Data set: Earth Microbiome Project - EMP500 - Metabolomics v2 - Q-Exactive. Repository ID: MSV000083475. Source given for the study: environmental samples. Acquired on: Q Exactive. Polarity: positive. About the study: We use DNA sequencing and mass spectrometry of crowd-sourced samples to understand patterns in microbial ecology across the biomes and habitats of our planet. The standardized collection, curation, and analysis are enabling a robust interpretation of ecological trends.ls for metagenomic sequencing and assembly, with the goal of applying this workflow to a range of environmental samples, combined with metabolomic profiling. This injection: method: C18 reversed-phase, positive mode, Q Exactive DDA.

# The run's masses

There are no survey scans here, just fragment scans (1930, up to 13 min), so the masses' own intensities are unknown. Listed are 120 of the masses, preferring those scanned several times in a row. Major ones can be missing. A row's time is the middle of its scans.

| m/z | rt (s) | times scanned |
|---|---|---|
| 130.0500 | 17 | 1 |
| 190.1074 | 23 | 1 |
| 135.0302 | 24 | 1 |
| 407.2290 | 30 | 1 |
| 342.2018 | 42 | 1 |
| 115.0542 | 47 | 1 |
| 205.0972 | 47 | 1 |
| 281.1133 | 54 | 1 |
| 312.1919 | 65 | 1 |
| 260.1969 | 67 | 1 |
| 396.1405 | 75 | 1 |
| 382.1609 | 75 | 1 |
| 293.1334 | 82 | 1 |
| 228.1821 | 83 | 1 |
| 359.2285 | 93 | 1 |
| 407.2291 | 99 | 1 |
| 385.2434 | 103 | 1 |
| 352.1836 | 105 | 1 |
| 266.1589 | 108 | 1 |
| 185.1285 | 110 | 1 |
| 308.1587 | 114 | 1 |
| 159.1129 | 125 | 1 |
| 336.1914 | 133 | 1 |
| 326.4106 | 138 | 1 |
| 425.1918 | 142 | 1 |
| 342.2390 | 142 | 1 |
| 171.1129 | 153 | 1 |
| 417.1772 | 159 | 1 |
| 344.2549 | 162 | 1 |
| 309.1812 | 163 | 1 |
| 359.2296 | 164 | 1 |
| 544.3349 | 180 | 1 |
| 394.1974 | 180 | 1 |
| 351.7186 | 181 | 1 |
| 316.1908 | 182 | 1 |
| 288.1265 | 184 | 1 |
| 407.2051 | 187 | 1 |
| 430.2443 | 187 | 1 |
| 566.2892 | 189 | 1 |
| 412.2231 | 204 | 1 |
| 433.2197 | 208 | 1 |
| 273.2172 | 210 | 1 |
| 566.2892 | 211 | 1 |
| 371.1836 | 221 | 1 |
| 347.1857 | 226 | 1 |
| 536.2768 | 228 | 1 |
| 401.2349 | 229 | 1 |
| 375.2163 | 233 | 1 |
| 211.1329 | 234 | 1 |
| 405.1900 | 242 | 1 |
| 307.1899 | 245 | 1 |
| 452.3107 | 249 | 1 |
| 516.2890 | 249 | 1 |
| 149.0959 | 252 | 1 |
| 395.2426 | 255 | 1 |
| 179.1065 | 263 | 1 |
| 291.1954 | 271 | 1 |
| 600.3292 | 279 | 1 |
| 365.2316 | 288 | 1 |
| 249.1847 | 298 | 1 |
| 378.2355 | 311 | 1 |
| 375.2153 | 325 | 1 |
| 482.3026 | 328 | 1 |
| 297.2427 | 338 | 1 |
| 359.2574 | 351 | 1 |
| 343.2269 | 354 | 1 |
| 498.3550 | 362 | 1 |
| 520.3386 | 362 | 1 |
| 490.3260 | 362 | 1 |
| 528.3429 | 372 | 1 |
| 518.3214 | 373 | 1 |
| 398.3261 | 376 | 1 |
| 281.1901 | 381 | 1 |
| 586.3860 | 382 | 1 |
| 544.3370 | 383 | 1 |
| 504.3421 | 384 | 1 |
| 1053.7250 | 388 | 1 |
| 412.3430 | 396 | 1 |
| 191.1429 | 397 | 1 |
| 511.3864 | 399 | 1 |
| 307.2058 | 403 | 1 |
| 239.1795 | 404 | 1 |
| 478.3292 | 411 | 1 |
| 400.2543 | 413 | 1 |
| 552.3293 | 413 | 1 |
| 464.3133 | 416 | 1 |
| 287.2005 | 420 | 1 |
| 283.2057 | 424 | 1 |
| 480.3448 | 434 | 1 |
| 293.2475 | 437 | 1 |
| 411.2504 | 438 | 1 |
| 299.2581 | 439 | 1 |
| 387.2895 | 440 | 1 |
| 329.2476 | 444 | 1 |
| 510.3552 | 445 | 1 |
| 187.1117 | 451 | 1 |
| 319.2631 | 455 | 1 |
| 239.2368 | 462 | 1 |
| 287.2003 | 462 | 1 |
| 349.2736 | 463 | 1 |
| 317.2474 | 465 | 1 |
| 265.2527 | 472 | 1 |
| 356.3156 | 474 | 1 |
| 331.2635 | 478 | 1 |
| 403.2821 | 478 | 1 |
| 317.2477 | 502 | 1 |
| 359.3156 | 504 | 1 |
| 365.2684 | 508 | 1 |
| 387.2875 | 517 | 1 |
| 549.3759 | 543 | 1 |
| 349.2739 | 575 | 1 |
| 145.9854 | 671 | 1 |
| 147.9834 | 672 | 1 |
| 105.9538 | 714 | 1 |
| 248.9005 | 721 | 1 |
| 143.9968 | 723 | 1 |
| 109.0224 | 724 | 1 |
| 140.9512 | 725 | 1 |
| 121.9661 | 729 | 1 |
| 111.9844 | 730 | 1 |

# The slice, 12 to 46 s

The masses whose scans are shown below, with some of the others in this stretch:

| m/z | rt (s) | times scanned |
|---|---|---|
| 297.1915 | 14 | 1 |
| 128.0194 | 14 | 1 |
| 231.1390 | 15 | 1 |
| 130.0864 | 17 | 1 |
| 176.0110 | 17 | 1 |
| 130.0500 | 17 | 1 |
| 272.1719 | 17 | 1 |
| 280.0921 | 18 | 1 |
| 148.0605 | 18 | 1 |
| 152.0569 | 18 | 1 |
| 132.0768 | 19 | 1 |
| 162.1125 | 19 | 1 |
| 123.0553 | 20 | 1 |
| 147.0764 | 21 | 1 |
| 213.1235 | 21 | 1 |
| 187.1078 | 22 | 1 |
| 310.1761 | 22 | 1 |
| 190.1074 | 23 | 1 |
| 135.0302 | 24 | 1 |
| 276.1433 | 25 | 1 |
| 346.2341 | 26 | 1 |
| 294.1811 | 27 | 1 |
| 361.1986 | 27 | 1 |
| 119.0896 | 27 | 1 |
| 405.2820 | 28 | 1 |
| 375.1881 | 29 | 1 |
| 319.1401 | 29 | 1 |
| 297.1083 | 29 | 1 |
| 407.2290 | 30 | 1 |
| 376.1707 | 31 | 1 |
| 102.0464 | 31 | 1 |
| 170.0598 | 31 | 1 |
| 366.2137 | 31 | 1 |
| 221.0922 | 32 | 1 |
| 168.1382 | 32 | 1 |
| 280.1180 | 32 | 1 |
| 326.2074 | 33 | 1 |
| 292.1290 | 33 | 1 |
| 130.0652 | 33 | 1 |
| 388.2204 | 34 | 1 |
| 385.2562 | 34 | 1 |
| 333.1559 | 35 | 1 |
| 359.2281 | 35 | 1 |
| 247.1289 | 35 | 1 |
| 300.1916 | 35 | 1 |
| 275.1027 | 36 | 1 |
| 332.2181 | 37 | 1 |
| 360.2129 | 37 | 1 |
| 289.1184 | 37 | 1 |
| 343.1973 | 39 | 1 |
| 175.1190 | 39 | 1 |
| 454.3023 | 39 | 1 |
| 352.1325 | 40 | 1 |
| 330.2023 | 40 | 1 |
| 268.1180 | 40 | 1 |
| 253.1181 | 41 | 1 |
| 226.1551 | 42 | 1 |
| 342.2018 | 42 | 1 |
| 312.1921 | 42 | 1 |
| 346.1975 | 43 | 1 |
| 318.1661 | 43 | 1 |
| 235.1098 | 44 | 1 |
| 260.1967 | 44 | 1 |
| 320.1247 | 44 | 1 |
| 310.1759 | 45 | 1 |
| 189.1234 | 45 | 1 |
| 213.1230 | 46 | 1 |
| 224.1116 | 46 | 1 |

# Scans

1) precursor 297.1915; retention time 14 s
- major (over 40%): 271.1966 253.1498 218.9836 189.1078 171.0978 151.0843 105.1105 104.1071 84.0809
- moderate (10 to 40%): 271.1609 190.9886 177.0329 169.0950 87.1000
Fragments with one fitting formula: 104.1071 C5H14NO+, 84.0809 C5H10N+. Possible markers: 104.1071 (choline), 84.0809 (lysine or pipecolate immonium).

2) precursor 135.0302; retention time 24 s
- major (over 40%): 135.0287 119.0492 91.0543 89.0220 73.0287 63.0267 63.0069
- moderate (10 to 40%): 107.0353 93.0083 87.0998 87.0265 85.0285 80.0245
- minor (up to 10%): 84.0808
Best ion formula, uncertain: C5H3N4O+. Another ion of the same compound would help confirm this. Much of the strong signal is not assigned to this ion.

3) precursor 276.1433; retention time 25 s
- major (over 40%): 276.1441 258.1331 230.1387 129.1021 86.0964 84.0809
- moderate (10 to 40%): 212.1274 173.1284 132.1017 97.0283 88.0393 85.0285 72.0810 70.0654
Best ion formula, uncertain: C12H22NO6+.
Annotated peaks:
70.0654 C4H8N+
72.0810 C4H10N+
84.0809 C5H10N+ (loss of C7H12O6)
85.0285 C4H5O2+ (loss of C8H17NO4)
86.0964 C5H12N+ (loss of C7H10O6)
88.0393 C3H6NO2+ (loss of C9H16O4)
97.0283 C5H5O2+ (loss of C7H17NO4)
132.1017 C6H14NO2+ (loss of C6H8O4)
212.1274 C11H18NO3+ (loss of CH2O2 + H2O)
230.1387 C11H20NO4+ (loss of CH2O2)
258.1331 C12H20NO5+ (loss of H2O)
276.1441 C12H22NO6+ precursor

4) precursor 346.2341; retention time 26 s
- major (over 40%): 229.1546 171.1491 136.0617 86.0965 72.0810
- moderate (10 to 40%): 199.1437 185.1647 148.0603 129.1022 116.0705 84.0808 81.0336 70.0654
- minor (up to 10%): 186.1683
Fragments with one fitting formula: 171.1491 C9H19N2O+, 148.0603 C5H10NO4+, 136.0617 C5H6N5+, 129.1022 C6H13N2O+, 116.0705 C5H10NO2+, 86.0965 C5H12N+, 84.0808 C5H10N+, 81.0336 C5H5O+, 72.0810 C4H10N+, 70.0654 C4H8N+. Possible markers: 136.0617 (protonated adenine), 86.0965 (leucine or isoleucine immonium), 84.0808 (lysine or pipecolate immonium).

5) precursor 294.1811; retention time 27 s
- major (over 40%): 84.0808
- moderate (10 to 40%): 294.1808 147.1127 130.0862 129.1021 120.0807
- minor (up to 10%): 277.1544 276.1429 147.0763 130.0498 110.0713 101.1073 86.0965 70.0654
Tentatively Lysylphenylalanine, NCCCCC(N)C(=O)NC(Cc1ccccc1)C(=O)O or a related isomer (C15H23N3O3, [M+H]+). Likely class: Carboxylic acids and derivatives.
Possible structures for C15H23N3O3 [M+H]+ (probability):
Lysylphenylalanine, NCCCCC(N)C(=O)NC(Cc1ccccc1)C(=O)O 0.37
phenylalanyllysine, NCCCCC(NC(=O)C(N)Cc1ccccc1)C(=O)O 0.06
not listed 0.57
Annotated peaks:
84.0808 C5H10N+
101.1073 C5H13N2+ (loss of C10H11NO3)
120.0807 C8H10N+ (loss of C7H14N2O3)
129.1021 C6H13N2O+ (loss of C9H11NO2)
130.0498 C5H8NO3+ (loss of C10H16N2)
130.0862 C6H12NO2+ (loss of C9H12N2O)
147.0763 C5H11N2O3+ (loss of C10H13N)
147.1127 C6H15N2O2+ (loss of C9H9NO)
277.1544 C15H21N2O3+ (loss of NH3)
294.1808 C15H24N3O3+ precursor

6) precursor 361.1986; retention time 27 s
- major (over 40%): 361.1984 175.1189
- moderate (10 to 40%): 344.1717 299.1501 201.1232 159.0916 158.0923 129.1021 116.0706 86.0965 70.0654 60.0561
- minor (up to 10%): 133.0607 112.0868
Tentatively tryptophylarginine, NC(N)=NCCCC(NC(=O)C(N)Cc1c[nH]c2ccccc12)C(=O)O or a related isomer (C17H24N6O3, [M+H]+). Likely class: Carboxylic acids and derivatives.
Annotated peaks:
70.0654 C4H8N+
86.0965 C5H12N+
112.0868 C5H10N3+
116.0706 C5H10NO2+
129.1021 C6H13N2O+
133.0607 C4H9N2O3+
158.0923 C6H12N3O2+
159.0916 C10H11N2+
175.1189 C6H15N4O2+ (loss of C11H10N2O)
201.1232 C9H17N2O3+ (loss of C8H8N4)
299.1501 C16H19N4O2+ (loss of CH6N2O)
344.1717 C17H22N5O3+ (loss of NH3)
361.1984 C17H25N6O3+ precursor

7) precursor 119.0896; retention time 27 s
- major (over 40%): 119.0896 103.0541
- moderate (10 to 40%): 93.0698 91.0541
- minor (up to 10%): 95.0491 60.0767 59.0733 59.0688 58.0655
No confident match or formula.

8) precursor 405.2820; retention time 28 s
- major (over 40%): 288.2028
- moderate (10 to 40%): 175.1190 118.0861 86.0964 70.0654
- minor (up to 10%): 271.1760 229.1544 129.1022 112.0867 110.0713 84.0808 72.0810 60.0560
Best ion formula, uncertain: C17H37N6O5+. Another ion of the same compound would help confirm this.
Annotated peaks:
70.0654 C4H8N+
72.0810 C4H10N+
86.0964 C5H12N+
118.0861 C5H12NO2+
175.1190 C6H15N4O2+
271.1760 C12H23N4O3+ (loss of C5H14N2O2)
288.2028 C12H26N5O3+ (loss of C5H11NO2)

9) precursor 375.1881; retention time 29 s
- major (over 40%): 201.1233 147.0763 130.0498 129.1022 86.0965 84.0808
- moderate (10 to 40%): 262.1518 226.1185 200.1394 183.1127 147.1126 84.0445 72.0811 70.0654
Tentatively Leu-Asp-Gln, CC(C)CC(N)C(=O)NC(CC(=O)O)C(=O)NC(CCC(N)=O)C(=O)O or a related isomer (C15H26N4O7, [M+H]+). Likely class: Polypeptides.
Possible structures for C15H26N4O7 [M+H]+ (probability):
Leu-Asp-Gln, CC(C)CC(N)C(=O)NC(CC(=O)O)C(=O)NC(CCC(N)=O)C(=O)O 0.16
not listed 0.84
Annotated peaks:
70.0654 C4H8N+
72.0811 C4H10N+
84.0445 C4H6NO+
84.0808 C5H10N+
86.0965 C5H12N+
129.1022 C6H13N2O+
130.0498 C5H8NO3+
147.0763 C5H11N2O3+
147.1126 C6H15N2O2+
183.1127 C9H15N2O2+ (loss of C6H12N2O5)
200.1394 C9H18N3O2+ (loss of C6H9NO5)
201.1233 C9H17N2O3+ (loss of C6H10N2O4)
226.1185 C10H16N3O3+ (loss of C5H11NO4)

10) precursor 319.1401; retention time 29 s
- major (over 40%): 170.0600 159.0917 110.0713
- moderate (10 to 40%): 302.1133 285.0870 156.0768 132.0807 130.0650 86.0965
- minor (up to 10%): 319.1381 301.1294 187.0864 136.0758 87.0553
[M+H]+ of C15H18N4O4; probably Trp-Asn, NC(=O)CC(NC(=O)C(N)Cc1c[nH]c2ccccc12)C(=O)O or a near isomer. Likely class: Carboxylic acids and derivatives.
Annotated peaks:
86.0965 C5H12N+
87.0553 C3H7N2O+
110.0713 C5H8N3+
130.0650 C9H8N+ (loss of C6H11N3O4)
132.0807 C9H10N+ (loss of C6H9N3O4)
136.0758 C8H10NO+ (loss of C7H9N3O3)
156.0768 C6H10N3O2+ (loss of C9H9NO2)
159.0917 C10H11N2+ (loss of C5H8N2O4)
170.0600 C11H8NO+ (loss of C4H11N3O3)
187.0864 C11H11N2O+ (loss of C4H8N2O3)
301.1294 C15H17N4O3+ (loss of H2O)
302.1133 C15H16N3O4+ (loss of NH3)
319.1381 C15H19N4O4+ precursor

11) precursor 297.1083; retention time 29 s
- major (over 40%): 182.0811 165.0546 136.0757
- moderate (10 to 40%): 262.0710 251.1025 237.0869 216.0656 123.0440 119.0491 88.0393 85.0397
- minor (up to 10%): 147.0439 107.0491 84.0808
[M+H]+ of C13H16N2O6; probably Aspartyltyrosine, NC(CC(=O)O)C(=O)NC(Cc1ccc(O)cc1)C(=O)O or a near isomer. Likely class: Carboxylic acids and derivatives.
Annotated peaks:
84.0808 C5H10N+
85.0397 C3H5N2O+
88.0393 C3H6NO2+
107.0491 C7H7O+ (loss of C6H10N2O5)
119.0491 C8H7O+ (loss of C5H10N2O5)
123.0440 C7H7O2+ (loss of C6H10N2O4)
136.0757 C8H10NO+ (loss of C5H7NO5)
147.0439 C9H7O2+ (loss of C4H10N2O4)
165.0546 C9H9O3+ (loss of C4H8N2O3)
182.0811 C9H12NO3+ (loss of C4H5NO3)
216.0656 C12H10NO3+
237.0869 C11H13N2O4+ (loss of C2H4O2)
251.1025 C12H15N2O4+ (loss of CH2O2)
262.0710 C13H12NO5+ (loss of H2O + NH3)

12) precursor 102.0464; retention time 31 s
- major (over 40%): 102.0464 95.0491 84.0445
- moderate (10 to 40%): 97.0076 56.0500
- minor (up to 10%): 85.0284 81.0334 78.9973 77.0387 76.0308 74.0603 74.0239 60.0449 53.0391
Fragments with one fitting formula: 53.0391 C4H5+.

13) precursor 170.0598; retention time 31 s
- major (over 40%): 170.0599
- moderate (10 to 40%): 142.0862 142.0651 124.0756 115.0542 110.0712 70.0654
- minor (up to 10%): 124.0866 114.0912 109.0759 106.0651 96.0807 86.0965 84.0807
Best ion formula, uncertain: C11H8NO+. May be an in-source fragment.

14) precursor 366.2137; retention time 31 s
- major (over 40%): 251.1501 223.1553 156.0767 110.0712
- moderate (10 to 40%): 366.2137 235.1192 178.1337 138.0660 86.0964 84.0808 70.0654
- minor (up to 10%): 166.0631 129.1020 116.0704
Tentatively CC(C)CC(N)C(=O)NC(Cc1cnc[nH]1)C(=O)N1CCCC1C(=O)O or a related isomer (C17H27N5O4, [M+H]+).
Annotated peaks:
70.0654 C4H8N+
84.0808 C5H10N+
86.0964 C5H12N+
110.0712 C5H8N3+
116.0704 C5H10NO2+
129.1020 C6H13N2O+
138.0660 C6H8N3O+
156.0767 C6H10N3O2+
178.1337 C10H16N3+ (loss of C7H12N2O4)
223.1553 C11H19N4O+ (loss of C6H9NO3)
235.1192 C11H15N4O2+ (loss of C6H13NO2)
251.1501 C12H19N4O2+ (loss of C5H9NO2)
366.2137 C17H28N5O4+ precursor

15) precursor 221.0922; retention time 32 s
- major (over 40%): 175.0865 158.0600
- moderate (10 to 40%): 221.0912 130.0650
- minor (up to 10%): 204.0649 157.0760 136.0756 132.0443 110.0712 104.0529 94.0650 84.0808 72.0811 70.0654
[M+H]+ of C11H12N2O3; best candidate, uncertain: Oxindolylalanine, NC(CC1C(=O)Nc2ccccc21)C(=O)O. Likely class: Indoles and derivatives.
Possible structures for C11H12N2O3 [M+H]+ (probability):
Oxindolylalanine, NC(CC1C(=O)Nc2ccccc21)C(=O)O 0.64
O=C(O)C1CC2c3ccccc3NOC2N1 0.04
2-(3-amino-2-oxo-3,4-dihydro-1H-quinolin-4-yl)acetic acid, NC1C(=O)Nc2ccccc2C1CC(=O)O 0.04
O=C(O)C1CC2(O)c3ccccc3NC2N1 0.03
not listed 0.25
Annotated peaks:
130.0650 C9H8N+ (loss of C2H5NO3)
132.0443 C8H6NO+ (loss of C3H7NO2)
157.0760 C10H9N2+ (loss of CH2O2 + H2O)
158.0600 C10H8NO+ (loss of CH5NO2)
175.0865 C10H11N2O+ (loss of CH2O2)
221.0912 C11H13N2O3+ precursor

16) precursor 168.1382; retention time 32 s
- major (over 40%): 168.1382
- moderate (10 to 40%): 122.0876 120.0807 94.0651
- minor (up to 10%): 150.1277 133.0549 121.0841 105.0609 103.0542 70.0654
C10H18NO+; most likely C10H17NO as [M+H]+. No structure assigned.
Possible structures for C10H17NO [M+H]+ (probability):
2-[(2S)-butan-2-yl]-1-oxa-7-azaspiro[2.5]oct-7-ene, CCC(C)C1OC12C=NCCC2 0.17
CCCC12CC(=NO)C(C)C1C2 0.07
not listed 0.76
Annotated peaks:
94.0651 C6H8N+ (loss of C4H10O)
120.0807 C8H10N+
150.1277 C10H16N+ (loss of H2O)
168.1382 C10H18NO+ precursor

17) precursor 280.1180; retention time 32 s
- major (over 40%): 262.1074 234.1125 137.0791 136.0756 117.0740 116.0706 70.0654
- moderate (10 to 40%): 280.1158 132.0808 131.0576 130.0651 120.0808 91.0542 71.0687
C14H18NO5+; most likely C14H17NO5 as [M+H]+. No structure assigned. Likely class: Carboxylic acids and derivatives.
Annotated peaks:
70.0654 C4H8N+
91.0542 C7H7+ (loss of C7H11NO5)
116.0706 C5H10NO2+ (loss of C9H8O3)
120.0808 C8H10N+ (loss of C6H8O5)
130.0651 C9H8N+ (loss of C5H10O5)
132.0808 C9H10N+ (loss of C5H8O5)
136.0756 C8H10NO+ (loss of C6H8O4)
234.1125 C13H16NO3+ (loss of CH2O2)
262.1074 C14H16NO4+ (loss of H2O)
280.1158 C14H18NO5+ precursor

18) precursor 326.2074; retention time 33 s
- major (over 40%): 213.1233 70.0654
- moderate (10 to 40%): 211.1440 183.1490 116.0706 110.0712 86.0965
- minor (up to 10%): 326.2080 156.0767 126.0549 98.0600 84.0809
Tentatively Ile-Pro-Pro, CCC(C)C(N)C(=O)N1CCCC1C(=O)N1CCCC1C(=O)O or a related isomer (C16H27N3O4, [M+H]+). Likely class: Polypeptides.
Annotated peaks:
70.0654 C4H8N+
86.0965 C5H12N+
98.0600 C5H8NO+
110.0712 C5H8N3+
116.0706 C5H10NO2+
126.0549 C6H8NO2+
183.1490 C10H19N2O+ (loss of C6H9NO3)
211.1440 C11H19N2O2+ (loss of C5H9NO2)
213.1233 C10H17N2O3+ (loss of C6H11NO)
326.2080 C16H28N3O4+ precursor

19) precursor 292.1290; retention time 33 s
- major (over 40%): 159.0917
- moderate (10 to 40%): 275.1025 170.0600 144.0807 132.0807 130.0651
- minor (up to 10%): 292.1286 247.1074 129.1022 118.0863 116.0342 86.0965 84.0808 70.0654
[M+H]+ of C14H17N3O4; probably Trp-Ser, NC(Cc1c[nH]c2ccccc12)C(=O)NC(CO)C(=O)O or a near isomer. Likely class: Carboxylic acids and derivatives.
Annotated peaks:
70.0654 C4H8N+
84.0808 C5H10N+
116.0342 C4H6NO3+ (loss of C10H12N2O)
118.0863 C5H12NO2+ (loss of C9H6N2O2)
129.1022 C6H13N2O+ (loss of C8H5NO3)
130.0651 C9H8N+ (loss of C5H10N2O4)
132.0807 C9H10N+ (loss of C5H8N2O4)
144.0807 C10H10N+ (loss of C4H8N2O4)
159.0917 C10H11N2+ (loss of C4H7NO4)
170.0600 C11H8NO+ (loss of C3H10N2O3)
247.1074 C13H15N2O3+ (loss of CH3NO)
275.1025 C14H15N2O4+ (loss of NH3)
292.1286 C14H18N3O4+ precursor

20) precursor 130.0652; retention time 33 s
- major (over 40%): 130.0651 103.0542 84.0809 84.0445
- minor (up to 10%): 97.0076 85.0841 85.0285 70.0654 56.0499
Best ion formula, uncertain: C9H8N+.

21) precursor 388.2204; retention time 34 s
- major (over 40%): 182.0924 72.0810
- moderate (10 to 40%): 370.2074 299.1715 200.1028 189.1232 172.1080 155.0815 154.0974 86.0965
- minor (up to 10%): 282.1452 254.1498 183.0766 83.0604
Candidate ion formulas, none certain: C16H30N5O6+ 0.42. Fragments with one fitting formula: 172.1080 C7H14N3O2+, 155.0815 C7H11N2O2+, 154.0974 C7H12N3O+, 86.0965 C5H12N+, 83.0604 C4H7N2+, 72.0810 C4H10N+.

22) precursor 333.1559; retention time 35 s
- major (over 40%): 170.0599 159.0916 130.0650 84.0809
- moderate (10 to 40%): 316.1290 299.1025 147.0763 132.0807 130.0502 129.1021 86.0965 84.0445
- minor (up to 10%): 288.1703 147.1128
Tentatively tryptophylglutamine, NC(=O)CCC(NC(=O)C(N)Cc1c[nH]c2ccccc12)C(=O)O or a related isomer (C16H20N4O4, [M+H]+). Likely class: Carboxylic acids and derivatives.
Annotated peaks:
84.0445 C4H6NO+
84.0809 C5H10N+
86.0965 C5H12N+
129.1021 C6H13N2O+
130.0502 C5H8NO3+
130.0650 C9H8N+
132.0807 C9H10N+
147.0763 C5H11N2O3+ (loss of C11H10N2O)
147.1128 C6H15N2O2+ (loss of C10H6N2O2)
159.0916 C10H11N2+ (loss of C6H10N2O4)
170.0599 C11H8NO+ (loss of C5H13N3O3)
316.1290 C16H18N3O4+ (loss of NH3)

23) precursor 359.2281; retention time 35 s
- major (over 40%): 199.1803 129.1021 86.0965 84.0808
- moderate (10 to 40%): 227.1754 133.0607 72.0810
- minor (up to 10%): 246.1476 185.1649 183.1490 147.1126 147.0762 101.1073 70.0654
Tentatively Ile-Leu-Asn, CCC(C)C(N)C(=O)NC(CC(C)C)C(=O)NC(CC(N)=O)C(=O)O or a related isomer (C16H30N4O5, [M+H]+). Likely class: Polypeptides.
Possible structures for C16H30N4O5 [M+H]+ (probability):
Ile-Leu-Asn, CCC(C)C(N)C(=O)NC(CC(C)C)C(=O)NC(CC(N)=O)C(=O)O 0.05
Leu-Ile-Asn, CCC(C)C(NC(=O)C(N)CC(C)C)C(=O)NC(CC(N)=O)C(=O)O 0.04
Leu-Leu-Asn, CC(C)CC(N)C(=O)NC(CC(C)C)C(=O)NC(CC(N)=O)C(=O)O 0.04
Ile-Ile-Asn, CCC(C)C(N)C(=O)NC(C(=O)NC(CC(N)=O)C(=O)O)C(C)CC 0.03
not listed 0.84
Annotated peaks:
70.0654 C4H8N+
72.0810 C4H10N+
84.0808 C5H10N+
86.0965 C5H12N+
101.1073 C5H13N2+
129.1021 C6H13N2O+
133.0607 C4H9N2O3+
147.0762 C5H11N2O3+
147.1126 C6H15N2O2+
183.1490 C10H19N2O+ (loss of C6H12N2O4)
185.1649 C10H21N2O+ (loss of C6H10N2O4)
199.1803 C11H23N2O+ (loss of C5H8N2O4)
227.1754 C12H23N2O2+ (loss of C4H8N2O3)

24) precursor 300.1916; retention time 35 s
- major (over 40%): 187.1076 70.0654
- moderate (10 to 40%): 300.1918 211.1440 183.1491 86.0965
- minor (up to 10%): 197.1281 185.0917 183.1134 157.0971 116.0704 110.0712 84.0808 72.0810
C14H26N3O4+; most likely C14H25N3O4 as [M+H]+. No structure assigned. Likely class: Carboxylic acids and derivatives.
Possible structures for C14H25N3O4 [M+H]+ (probability):
Ile-Pro-Ala, CCC(C)C(N)C(=O)N1CCCC1C(=O)NC(C)C(=O)O 0.16
Leu-Pro-Ala, CC(C)CC(N)C(=O)N1CCCC1C(=O)NC(C)C(=O)O 0.11
not listed 0.73
Annotated peaks:
70.0654 C4H8N+
84.0808 C5H10N+
86.0965 C5H12N+
110.0712 C5H8N3+ (loss of C9H18O4)
157.0971 C7H13N2O2+ (loss of C7H13NO2)
183.1491 C10H19N2O+ (loss of C4H7NO3)
187.1076 C8H15N2O3+ (loss of C6H11NO)
211.1440 C11H19N2O2+ (loss of C3H7NO2)
300.1918 C14H26N3O4+ precursor

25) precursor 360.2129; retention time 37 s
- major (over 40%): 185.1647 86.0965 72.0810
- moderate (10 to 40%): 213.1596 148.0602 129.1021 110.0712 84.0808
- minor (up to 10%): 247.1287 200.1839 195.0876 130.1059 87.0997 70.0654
C16H30N3O6+; most likely C16H29N3O6 as [M+H]+. No structure assigned. Likely class: Polypeptides.
Possible structures for C16H29N3O6 [M+H]+ (probability):
Leu-Val-Glu, CC(C)CC(N)C(=O)NC(C(=O)NC(CCC(=O)O)C(=O)O)C(C)C 0.18
Ile-Val-Glu, CCC(C)C(N)C(=O)NC(C(=O)NC(CCC(=O)O)C(=O)O)C(C)C 0.09
Val-Leu-Glu, CC(C)CC(NC(=O)C(N)C(C)C)C(=O)NC(CCC(=O)O)C(=O)O 0.04
not listed 0.69
Annotated peaks:
70.0654 C4H8N+
72.0810 C4H10N+
84.0808 C5H10N+
86.0965 C5H12N+
110.0712 C5H8N3+
129.1021 C6H13N2O+
148.0602 C5H10NO4+
185.1647 C10H21N2O+ (loss of C6H9NO5)
213.1596 C11H21N2O2+ (loss of C5H9NO4)
247.1287 C10H19N2O5+ (loss of C6H11NO)

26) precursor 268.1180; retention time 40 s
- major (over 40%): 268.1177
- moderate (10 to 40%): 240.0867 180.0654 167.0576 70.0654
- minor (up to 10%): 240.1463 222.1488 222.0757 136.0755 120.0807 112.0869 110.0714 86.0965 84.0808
Best ion formula, uncertain: C13H18NO5+.
Annotated peaks:
70.0654 C4H8N+ (loss of C9H10O5)
84.0808 C5H10N+ (loss of C8H8O5)
86.0965 C5H12N+ (loss of C8H6O5)
120.0807 C8H10N+ (loss of C5H8O5)
136.0755 C8H10NO+ (loss of C5H8O4)
167.0576 C8H9NO3+•
180.0654 C9H10NO3+ (loss of C4H8O2)
222.0757 C11H12NO4+ (loss of C2H6O)
240.0867 C11H14NO5+ (loss of C2H4)
268.1177 C13H18NO5+ precursor

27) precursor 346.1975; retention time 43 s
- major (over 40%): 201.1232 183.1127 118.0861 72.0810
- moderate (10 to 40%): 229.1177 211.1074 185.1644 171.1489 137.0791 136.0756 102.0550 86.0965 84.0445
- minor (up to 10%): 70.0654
Tentatively Glu-Val-Val, CC(C)C(NC(=O)C(NC(=O)C(N)CCC(=O)O)C(C)C)C(=O)O or a related isomer (C15H27N3O6, [M+H]+). Likely class: Polypeptides.
Annotated peaks:
70.0654 C4H8N+
72.0810 C4H10N+
84.0445 C4H6NO+
86.0965 C5H12N+
102.0550 C4H8NO2+
118.0861 C5H12NO2+
136.0756 C8H10NO+
171.1489 C9H19N2O+ (loss of C6H9NO5)
183.1127 C9H15N2O2+ (loss of C6H13NO4)
185.1644 C10H21N2O+ (loss of C5H7NO5)
201.1232 C9H17N2O3+ (loss of C6H11NO3)
211.1074 C10H15N2O3+ (loss of C5H13NO3)
229.1177 C10H17N2O4+ (loss of C5H11NO2)

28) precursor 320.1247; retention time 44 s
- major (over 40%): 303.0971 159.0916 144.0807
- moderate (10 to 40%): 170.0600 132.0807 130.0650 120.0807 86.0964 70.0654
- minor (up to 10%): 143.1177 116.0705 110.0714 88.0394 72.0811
[M+H]+ of C15H17N3O5; probably Tryptophyl-Aspartate, NC(Cc1c[nH]c2ccccc12)C(=O)NC(CC(=O)O)C(=O)O or a near isomer. Likely class: Carboxylic acids and derivatives.
Annotated peaks:
70.0654 C4H8N+
72.0811 C4H10N+
86.0964 C5H12N+
88.0394 C3H6NO2+
110.0714 C5H8N3+
116.0705 C5H10NO2+
120.0807 C8H10N+
130.0650 C9H8N+ (loss of C6H10N2O5)
132.0807 C9H10N+ (loss of C6H8N2O5)
144.0807 C10H10N+ (loss of C5H8N2O5)
159.0916 C10H11N2+ (loss of C5H7NO5)
170.0600 C11H8NO+ (loss of C4H10N2O4)
303.0971 C15H15N2O5+ (loss of NH3)

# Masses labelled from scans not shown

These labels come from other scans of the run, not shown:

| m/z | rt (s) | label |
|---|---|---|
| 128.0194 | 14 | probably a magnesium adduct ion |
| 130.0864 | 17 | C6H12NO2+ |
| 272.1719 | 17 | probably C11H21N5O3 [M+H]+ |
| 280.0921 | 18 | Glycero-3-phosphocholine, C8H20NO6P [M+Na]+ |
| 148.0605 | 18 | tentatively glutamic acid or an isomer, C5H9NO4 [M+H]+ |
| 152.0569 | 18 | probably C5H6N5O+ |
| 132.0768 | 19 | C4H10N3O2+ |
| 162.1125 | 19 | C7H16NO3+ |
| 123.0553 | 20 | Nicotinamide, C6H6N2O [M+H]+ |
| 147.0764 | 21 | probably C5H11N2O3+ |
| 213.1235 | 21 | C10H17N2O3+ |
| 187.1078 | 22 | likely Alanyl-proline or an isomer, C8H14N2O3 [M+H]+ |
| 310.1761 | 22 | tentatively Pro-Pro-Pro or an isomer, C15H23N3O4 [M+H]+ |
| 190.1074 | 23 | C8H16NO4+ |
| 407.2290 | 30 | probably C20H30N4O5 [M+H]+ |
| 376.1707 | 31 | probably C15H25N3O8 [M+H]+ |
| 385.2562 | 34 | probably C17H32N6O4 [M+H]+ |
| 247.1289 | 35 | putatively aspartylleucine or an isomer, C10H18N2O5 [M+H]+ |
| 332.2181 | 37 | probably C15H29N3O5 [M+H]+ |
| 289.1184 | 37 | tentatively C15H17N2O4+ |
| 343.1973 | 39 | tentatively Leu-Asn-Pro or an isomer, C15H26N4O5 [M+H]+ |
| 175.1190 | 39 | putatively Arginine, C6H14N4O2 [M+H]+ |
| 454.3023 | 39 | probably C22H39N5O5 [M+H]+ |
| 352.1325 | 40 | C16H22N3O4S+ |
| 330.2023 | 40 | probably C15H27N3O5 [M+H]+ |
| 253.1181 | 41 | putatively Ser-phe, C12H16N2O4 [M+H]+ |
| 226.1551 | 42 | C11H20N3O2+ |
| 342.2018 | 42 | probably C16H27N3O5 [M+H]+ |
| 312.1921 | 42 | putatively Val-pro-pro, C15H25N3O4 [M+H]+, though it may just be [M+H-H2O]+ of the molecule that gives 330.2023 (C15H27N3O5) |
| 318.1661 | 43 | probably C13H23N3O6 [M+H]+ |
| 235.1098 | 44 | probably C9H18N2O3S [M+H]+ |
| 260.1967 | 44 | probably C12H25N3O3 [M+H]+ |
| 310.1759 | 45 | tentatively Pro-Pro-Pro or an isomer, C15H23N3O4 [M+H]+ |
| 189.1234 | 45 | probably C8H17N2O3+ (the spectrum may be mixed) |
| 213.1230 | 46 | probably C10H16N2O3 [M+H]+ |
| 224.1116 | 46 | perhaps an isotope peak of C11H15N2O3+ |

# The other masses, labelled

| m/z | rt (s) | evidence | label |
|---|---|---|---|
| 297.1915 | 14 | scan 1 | not assigned |
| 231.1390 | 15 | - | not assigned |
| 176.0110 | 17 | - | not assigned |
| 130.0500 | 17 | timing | probably [M+H-H2O]+ of the molecule that gives 148.0605 (tentatively glutamic acid or an isomer) |
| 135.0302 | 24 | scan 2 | tentatively C5H3N4O+ (the spectrum may be mixed) |
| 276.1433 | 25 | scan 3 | tentatively C12H22NO6+ |
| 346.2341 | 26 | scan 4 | not assigned |
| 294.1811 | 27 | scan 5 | tentatively Lysylphenylalanine or an isomer, C15H23N3O3 [M+H]+ |
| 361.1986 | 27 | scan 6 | tentatively tryptophylarginine or an isomer, C17H24N6O3 [M+H]+ |
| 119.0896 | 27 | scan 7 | not assigned |
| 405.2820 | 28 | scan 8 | tentatively C17H37N6O5+ |
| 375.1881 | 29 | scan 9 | tentatively Leu-Asp-Gln or an isomer, C15H26N4O7 [M+H]+ |
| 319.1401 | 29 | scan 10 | likely Trp-Asn or an isomer, C15H18N4O4 [M+H]+ |
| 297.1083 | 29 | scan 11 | likely Aspartyltyrosine or an isomer, C13H16N2O6 [M+H]+ |
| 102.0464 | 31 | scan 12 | not assigned |
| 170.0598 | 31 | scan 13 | tentatively C11H8NO+ |
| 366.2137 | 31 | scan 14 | tentatively CC(C)CC(N)C(=O)NC(Cc1cnc[nH]1)C(=O)N1CCCC1C(=O)O or an isomer, C17H27N5O4 [M+H]+ |
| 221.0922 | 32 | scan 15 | tentatively Oxindolylalanine, C11H12N2O3 [M+H]+ |
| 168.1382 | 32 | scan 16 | probably C10H17NO [M+H]+ |
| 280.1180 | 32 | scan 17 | probably C14H17NO5 [M+H]+ |
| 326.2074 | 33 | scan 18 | tentatively Ile-Pro-Pro or an isomer, C16H27N3O4 [M+H]+ |
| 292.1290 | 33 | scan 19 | likely Trp-Ser or an isomer, C14H17N3O4 [M+H]+ |
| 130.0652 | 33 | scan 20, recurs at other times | tentatively C9H8N+ (perhaps background, or a peak's tail) |
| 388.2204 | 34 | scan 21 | not assigned |
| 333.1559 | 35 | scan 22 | tentatively tryptophylglutamine or an isomer, C16H20N4O4 [M+H]+ |
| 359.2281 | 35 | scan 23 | tentatively Ile-Leu-Asn or an isomer, C16H30N4O5 [M+H]+ |
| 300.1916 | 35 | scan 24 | probably C14H25N3O4 [M+H]+ |
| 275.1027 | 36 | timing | probably [M+H-NH3]+ of the molecule that gives 292.1290 (likely Trp-Ser or an isomer) |
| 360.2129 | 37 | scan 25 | probably C16H29N3O6 [M+H]+ |
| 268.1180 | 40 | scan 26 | tentatively C13H18NO5+ |
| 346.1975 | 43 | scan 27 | tentatively Glu-Val-Val or an isomer, C15H27N3O6 [M+H]+ |
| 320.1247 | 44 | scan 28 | likely Tryptophyl-Aspartate or an isomer, C15H17N3O5 [M+H]+ |

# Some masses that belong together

- At 18 s, 2 masses probably come from one molecule, tentatively glutamic acid or an isomer (C5H9NO4): 148.0605 [M+H]+ and 130.0500 [M+H-H2O]+.
- At 33 s, 2 masses probably come from one molecule, likely Trp-Ser or an isomer (C14H17N3O4): 292.1290 [M+H]+ and 275.1027 [M+H-NH3]+.